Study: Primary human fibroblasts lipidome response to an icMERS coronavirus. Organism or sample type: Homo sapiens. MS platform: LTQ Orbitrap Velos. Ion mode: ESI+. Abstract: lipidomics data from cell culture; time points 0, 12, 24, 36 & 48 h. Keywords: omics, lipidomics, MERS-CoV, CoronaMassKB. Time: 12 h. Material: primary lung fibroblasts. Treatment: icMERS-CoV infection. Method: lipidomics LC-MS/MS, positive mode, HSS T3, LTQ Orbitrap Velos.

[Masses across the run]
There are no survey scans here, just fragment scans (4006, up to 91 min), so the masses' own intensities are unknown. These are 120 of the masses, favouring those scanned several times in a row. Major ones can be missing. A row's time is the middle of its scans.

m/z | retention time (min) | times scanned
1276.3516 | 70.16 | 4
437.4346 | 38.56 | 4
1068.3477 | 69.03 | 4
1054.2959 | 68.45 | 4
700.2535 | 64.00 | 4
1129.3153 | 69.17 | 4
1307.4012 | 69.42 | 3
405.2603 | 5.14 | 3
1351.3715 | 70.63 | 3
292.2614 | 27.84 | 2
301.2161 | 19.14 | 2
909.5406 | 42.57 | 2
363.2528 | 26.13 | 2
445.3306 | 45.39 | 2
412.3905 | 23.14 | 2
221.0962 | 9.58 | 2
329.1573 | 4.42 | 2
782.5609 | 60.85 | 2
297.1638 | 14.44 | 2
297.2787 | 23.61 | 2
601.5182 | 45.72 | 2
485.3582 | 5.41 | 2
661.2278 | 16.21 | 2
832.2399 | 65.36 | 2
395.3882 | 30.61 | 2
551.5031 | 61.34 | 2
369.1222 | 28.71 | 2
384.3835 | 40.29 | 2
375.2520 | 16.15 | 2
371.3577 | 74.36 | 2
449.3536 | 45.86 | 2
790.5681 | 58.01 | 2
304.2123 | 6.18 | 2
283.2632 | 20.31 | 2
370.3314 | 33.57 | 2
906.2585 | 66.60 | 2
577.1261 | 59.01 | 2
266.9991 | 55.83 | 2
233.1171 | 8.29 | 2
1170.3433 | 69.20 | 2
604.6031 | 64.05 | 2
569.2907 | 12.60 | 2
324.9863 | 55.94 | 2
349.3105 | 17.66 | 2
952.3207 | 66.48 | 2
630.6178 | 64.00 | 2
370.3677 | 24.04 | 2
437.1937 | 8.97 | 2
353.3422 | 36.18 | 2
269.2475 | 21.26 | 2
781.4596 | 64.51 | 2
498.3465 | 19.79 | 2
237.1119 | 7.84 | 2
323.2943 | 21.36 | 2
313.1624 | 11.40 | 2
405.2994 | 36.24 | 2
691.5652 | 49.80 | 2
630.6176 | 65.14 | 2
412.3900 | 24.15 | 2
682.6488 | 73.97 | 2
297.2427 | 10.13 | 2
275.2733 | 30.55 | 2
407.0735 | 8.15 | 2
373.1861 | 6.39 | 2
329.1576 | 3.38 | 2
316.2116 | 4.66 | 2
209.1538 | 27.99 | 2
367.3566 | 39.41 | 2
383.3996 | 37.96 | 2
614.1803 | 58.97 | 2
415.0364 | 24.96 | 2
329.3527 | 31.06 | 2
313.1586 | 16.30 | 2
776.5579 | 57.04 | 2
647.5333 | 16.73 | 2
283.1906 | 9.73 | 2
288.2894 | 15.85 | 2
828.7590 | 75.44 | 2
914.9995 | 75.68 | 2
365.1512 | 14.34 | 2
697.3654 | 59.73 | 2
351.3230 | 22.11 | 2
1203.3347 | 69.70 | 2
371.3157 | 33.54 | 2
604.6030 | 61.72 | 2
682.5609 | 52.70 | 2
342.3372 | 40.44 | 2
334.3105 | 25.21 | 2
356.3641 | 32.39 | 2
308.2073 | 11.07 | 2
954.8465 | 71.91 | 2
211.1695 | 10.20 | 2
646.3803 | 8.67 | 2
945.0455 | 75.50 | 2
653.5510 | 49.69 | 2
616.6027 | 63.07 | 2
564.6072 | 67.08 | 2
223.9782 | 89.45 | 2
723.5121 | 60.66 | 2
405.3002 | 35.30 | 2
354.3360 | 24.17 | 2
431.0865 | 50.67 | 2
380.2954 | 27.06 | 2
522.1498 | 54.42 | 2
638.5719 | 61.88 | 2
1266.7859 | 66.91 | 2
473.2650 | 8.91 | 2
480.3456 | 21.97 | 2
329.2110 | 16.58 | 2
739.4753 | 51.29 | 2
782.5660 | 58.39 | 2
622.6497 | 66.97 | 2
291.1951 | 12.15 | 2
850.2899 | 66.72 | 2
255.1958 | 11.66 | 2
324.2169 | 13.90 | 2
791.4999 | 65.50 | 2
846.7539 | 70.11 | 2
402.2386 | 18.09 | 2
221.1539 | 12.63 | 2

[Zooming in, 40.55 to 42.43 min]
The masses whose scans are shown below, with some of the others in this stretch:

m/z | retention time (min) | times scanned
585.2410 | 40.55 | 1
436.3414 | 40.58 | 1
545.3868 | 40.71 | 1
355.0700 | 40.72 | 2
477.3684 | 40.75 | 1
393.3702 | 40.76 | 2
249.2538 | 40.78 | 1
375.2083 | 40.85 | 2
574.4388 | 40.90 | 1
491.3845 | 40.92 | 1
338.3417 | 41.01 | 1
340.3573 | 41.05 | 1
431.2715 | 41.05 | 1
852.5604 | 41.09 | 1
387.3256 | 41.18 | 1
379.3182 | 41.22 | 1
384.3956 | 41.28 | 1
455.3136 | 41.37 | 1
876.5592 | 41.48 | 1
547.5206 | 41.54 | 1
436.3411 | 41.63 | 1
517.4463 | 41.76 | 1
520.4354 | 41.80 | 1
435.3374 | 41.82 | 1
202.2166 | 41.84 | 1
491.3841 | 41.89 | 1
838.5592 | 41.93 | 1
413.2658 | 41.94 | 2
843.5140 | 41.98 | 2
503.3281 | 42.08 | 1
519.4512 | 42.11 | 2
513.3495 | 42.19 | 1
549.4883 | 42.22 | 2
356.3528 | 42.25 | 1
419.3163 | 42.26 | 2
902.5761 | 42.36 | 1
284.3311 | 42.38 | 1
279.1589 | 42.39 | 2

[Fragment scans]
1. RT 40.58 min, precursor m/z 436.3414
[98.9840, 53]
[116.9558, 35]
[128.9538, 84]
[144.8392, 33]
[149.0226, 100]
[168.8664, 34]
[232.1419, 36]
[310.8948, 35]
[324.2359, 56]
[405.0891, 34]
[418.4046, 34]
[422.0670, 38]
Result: Best ion formula, uncertain: C26H46NO4+. This ion alone may not settle the call.

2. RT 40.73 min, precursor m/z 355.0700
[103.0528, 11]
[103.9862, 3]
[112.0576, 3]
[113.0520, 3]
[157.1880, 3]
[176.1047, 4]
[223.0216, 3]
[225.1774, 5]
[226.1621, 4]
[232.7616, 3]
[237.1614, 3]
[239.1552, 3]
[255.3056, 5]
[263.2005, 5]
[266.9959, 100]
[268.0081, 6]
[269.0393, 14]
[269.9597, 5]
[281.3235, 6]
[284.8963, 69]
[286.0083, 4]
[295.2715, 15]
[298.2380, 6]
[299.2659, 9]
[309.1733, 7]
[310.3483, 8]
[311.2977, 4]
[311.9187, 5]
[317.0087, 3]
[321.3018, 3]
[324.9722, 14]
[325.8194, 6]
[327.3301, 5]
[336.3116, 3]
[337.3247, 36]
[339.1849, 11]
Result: Likely siloxane background ion. A better scan would help confirm this.

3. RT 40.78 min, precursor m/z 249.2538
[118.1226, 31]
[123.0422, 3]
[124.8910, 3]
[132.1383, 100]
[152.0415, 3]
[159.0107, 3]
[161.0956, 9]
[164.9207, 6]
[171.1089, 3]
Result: Fragments with one fitting formula: 132.1383 C7H18NO+, 118.1226 C6H16NO+. No confident formula. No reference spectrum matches.

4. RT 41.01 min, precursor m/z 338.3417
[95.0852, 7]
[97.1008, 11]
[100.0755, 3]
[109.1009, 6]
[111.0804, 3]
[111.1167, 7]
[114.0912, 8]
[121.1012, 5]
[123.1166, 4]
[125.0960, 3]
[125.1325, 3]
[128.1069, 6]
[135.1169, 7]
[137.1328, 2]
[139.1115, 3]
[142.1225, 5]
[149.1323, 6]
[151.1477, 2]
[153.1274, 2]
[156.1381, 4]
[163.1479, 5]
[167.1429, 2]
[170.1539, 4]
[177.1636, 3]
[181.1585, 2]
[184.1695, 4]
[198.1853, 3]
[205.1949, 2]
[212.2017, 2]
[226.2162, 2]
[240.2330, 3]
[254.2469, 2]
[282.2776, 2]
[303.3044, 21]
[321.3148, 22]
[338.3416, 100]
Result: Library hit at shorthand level: FA 22:1 amide | C22H43NO | [M+H]+. (fatty acid amide).
Annotated peaks: 338.3416 C22H44NO+ precursor; 321.3148 C22H41O+ (loss of NH3); 303.3044 C22H39+ (loss of H2O + NH3); 254.2469 C16H32NO+ (loss of C6H12); 240.2330 C15H30NO+ (loss of C7H14); 226.2162 C14H28NO+; 212.2017 C13H26NO+; 198.1853 C12H24NO+; 184.1695 C11H22NO+; 181.1585 C12H21O+; 177.1636 C13H21+; 170.1539 C10H20NO+; 167.1429 C11H19O+; 163.1479 C12H19+; 156.1381 C9H18NO+; 153.1274 C10H17O+; 151.1477 C11H19+; 149.1323 C11H17+; 142.1225 C8H16NO+; 139.1115 C9H15O+; 137.1328 C10H17+; 135.1169 C10H15+; 128.1069 C7H14NO+; 125.1325 C9H17+; 123.1166 C9H15+; 121.1012 C9H13+; 114.0912 C6H12NO+; 111.1167 C8H15+; 109.1009 C8H13+; 97.1008 C7H13+

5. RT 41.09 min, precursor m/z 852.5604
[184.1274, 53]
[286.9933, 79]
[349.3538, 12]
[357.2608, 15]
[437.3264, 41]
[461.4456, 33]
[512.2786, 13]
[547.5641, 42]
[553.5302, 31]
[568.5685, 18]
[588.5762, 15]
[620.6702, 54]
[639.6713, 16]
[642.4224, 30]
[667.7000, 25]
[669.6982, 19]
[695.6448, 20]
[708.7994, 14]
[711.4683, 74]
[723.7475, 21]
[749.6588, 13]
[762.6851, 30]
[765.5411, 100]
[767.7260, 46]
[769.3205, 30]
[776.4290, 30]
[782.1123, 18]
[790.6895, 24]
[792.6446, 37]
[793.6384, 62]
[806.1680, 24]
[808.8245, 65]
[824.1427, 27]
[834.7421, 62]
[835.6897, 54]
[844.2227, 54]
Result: Best ion formula, uncertain: C43H83NO13P+. This ion alone may not settle the call. Some main peaks are unassigned, so the spectrum may be mixed.

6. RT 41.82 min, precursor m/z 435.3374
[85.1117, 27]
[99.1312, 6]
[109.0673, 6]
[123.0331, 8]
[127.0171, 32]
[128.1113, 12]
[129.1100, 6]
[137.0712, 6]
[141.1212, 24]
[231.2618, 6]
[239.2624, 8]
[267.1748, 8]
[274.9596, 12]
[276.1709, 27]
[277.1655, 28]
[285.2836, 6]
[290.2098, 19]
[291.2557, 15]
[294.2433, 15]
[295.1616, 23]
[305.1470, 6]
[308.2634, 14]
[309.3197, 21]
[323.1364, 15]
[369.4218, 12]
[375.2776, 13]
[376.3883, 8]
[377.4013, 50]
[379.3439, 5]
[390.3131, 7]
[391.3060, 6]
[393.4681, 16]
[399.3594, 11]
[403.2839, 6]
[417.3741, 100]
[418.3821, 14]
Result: Neutral losses: HCl to 399.3594. Fragments with one fitting formula: 137.0712 C7H9N2O+. No confident formula. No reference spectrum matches.

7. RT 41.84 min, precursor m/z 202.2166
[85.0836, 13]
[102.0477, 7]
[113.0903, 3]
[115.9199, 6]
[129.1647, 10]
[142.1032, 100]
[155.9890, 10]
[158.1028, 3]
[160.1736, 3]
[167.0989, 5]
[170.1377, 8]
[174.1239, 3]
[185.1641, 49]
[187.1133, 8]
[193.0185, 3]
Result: Best ion formula, uncertain: C12H28NO+. Some main peaks are unassigned, so the spectrum may be mixed.

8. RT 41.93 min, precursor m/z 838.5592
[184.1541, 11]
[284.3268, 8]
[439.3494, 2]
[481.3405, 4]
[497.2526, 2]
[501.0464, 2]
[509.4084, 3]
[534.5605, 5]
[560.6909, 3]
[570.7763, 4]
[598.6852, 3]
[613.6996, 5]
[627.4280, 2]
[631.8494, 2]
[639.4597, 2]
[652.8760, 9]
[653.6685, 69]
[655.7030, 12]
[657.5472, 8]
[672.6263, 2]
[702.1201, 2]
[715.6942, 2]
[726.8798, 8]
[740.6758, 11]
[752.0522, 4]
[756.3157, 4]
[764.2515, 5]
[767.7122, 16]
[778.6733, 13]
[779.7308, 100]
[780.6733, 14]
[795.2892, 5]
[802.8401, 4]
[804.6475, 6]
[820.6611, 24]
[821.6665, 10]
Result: Best ion formula, uncertain: C46H81NO10P+. Some main peaks are unassigned, so the spectrum may be mixed.

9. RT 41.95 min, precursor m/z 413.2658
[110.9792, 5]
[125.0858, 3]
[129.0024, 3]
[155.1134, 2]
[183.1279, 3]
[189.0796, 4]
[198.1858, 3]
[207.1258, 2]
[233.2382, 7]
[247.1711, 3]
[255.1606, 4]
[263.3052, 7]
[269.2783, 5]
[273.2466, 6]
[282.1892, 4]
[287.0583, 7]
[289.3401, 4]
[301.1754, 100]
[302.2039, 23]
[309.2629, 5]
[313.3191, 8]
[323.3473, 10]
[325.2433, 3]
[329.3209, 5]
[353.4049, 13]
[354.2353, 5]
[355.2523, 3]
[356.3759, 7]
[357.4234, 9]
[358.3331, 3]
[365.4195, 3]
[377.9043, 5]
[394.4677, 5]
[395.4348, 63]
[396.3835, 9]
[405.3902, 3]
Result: Best ion formula, uncertain: C24H38NaO4+.

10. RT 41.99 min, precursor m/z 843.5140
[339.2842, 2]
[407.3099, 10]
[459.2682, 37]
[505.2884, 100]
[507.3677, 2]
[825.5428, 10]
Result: Best ion formula, uncertain: C46H77NaO10P+.
Annotated peaks: 505.2884 C23H47NaO8P+; 459.2682 C34H35O+

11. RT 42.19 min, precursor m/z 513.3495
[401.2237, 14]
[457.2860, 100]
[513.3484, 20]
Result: Best ion formula, uncertain: C32H50O3P+.
Candidates for C32H49O3P [M+H]+, with the chance of each: CC(C)COp1oc2c(C(C)(C)C)cc(C(C)(C)C)cc2c2cc(C(C)(C)C)cc(C(C)(C)C)c2o1 (0.12); CCCCOp1oc2c(C(C)(C)C)cc(C(C)(C)C)cc2c2cc(C(C)(C)C)cc(C(C)(C)C)c2o1 (in silico) (0.08); CC(C)COp1oc2c(CC(C)C)cc(CC(C)C)cc2c2cc(CC(C)C)cc(CC(C)C)c2o1 (0.04); something else (0.76)
Annotated peaks: 513.3484 C32H50O3P+ precursor; 457.2860 C28H42O3P+ (loss of C4H8); 401.2237 C24H34O3P+

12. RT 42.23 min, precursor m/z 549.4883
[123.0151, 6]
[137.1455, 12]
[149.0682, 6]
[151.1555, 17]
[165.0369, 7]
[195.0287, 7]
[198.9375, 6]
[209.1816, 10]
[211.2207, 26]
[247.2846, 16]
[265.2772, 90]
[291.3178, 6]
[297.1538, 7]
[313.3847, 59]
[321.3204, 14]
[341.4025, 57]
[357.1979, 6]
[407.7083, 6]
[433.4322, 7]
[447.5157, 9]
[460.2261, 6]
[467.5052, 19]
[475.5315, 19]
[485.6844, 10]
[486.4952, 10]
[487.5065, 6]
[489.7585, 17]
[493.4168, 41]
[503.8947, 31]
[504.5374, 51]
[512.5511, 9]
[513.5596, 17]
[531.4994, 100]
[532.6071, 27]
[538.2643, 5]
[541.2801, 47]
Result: Ion formula C35H65O4+; adduct and structure open. A better scan would help confirm this. Some main peaks are unassigned, so the spectrum may be mixed.

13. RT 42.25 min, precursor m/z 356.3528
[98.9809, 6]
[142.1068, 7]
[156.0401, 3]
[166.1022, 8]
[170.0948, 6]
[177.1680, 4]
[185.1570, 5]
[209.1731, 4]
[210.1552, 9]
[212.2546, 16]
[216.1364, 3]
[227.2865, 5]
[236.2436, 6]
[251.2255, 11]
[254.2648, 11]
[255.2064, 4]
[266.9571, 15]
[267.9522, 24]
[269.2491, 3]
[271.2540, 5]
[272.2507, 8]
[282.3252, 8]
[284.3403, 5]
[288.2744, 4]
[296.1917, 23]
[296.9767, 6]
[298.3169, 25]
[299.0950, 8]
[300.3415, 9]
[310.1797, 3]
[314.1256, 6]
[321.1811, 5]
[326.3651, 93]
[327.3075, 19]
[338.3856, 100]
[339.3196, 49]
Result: Best ion formula, uncertain: C22H46NO2+.

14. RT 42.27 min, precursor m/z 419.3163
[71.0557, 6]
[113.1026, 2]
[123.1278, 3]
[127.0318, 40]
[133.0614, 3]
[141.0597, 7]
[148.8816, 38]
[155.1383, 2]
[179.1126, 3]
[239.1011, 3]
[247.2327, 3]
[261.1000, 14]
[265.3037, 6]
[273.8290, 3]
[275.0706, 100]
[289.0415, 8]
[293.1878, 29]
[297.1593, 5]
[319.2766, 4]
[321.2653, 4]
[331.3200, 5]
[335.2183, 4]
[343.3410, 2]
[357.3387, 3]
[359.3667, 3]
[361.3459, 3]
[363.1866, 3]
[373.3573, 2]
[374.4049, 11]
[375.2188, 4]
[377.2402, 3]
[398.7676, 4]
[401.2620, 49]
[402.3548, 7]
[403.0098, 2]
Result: Best ion formula, uncertain: C26H43O4+. A better scan would help confirm this. Some main peaks are unassigned, so the spectrum may be mixed.

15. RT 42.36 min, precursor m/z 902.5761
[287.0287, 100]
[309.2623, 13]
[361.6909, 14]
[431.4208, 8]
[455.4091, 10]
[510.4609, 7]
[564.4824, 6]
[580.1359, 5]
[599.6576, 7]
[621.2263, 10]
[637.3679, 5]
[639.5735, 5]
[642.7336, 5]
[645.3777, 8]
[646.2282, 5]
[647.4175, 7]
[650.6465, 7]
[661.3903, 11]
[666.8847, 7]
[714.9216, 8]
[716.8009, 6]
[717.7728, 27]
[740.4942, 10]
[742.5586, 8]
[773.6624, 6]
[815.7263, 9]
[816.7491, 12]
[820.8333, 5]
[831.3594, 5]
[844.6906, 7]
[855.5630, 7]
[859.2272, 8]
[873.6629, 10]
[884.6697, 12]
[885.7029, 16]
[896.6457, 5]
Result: Best ion formula, uncertain: C47H85NO13P+. This ion alone may not settle the call.

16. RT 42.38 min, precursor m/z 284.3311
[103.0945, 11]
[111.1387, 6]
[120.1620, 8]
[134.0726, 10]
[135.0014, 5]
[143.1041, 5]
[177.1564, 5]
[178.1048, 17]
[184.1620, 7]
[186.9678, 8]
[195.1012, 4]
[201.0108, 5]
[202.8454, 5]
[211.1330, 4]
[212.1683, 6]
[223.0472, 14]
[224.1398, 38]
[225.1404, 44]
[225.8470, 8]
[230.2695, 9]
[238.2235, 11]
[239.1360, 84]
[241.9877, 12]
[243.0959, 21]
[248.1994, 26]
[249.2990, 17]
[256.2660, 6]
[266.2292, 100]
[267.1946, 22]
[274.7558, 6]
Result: Best ion formula, uncertain: C19H42N+.

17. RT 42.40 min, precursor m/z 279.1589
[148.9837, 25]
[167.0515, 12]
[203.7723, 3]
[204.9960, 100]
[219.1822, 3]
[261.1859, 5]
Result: Ion formula C16H23O4+; adduct and structure open. A better scan would help confirm this. Some main peaks are unassigned, so the spectrum may be mixed.

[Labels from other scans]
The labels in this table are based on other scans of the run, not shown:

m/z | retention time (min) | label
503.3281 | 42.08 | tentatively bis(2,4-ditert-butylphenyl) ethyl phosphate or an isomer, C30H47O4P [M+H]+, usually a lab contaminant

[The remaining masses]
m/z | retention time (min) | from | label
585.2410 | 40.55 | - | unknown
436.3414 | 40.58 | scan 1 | tentatively C26H46NO4+
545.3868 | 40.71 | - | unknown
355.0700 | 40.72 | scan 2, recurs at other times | probably a siloxane background ion (perhaps background, or a peak's tail)
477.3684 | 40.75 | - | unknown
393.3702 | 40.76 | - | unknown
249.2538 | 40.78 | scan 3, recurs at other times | unknown (perhaps background, or a peak's tail)
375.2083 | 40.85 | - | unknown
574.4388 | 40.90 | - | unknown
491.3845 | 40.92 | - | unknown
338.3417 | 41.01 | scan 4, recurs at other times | putatively FA 22:1 amide, C22H43NO [M+H]+, usually a lab contaminant (perhaps background, or a peak's tail)
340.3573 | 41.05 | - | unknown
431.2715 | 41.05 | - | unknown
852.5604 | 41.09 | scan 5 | tentatively C43H83NO13P+ (the spectrum may be mixed)
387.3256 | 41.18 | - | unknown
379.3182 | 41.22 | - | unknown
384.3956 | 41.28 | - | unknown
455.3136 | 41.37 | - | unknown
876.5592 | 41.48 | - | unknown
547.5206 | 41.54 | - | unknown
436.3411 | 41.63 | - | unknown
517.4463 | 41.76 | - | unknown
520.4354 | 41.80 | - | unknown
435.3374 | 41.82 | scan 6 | unknown
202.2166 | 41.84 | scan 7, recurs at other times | tentatively C12H28NO+ (the spectrum may be mixed) (perhaps background, or a peak's tail)
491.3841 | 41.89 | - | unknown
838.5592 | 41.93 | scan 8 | tentatively C46H81NO10P+ (the spectrum may be mixed)
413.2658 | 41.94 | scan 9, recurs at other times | tentatively C24H38NaO4+ (perhaps background, or a peak's tail)
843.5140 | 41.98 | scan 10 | tentatively C46H77NaO10P+
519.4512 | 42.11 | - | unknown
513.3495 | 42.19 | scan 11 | tentatively C32H50O3P+
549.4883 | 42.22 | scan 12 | probably C35H65O4+ (the spectrum may be mixed)
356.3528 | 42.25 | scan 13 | tentatively C22H46NO2+
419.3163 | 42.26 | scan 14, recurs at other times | tentatively C26H43O4+ (the spectrum may be mixed) (perhaps background, or a peak's tail)
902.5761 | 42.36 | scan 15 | tentatively C47H85NO13P+
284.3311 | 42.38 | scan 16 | tentatively C19H42N+
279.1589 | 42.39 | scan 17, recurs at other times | probably C16H23O4+ (the spectrum may be mixed) (perhaps background, or a peak's tail)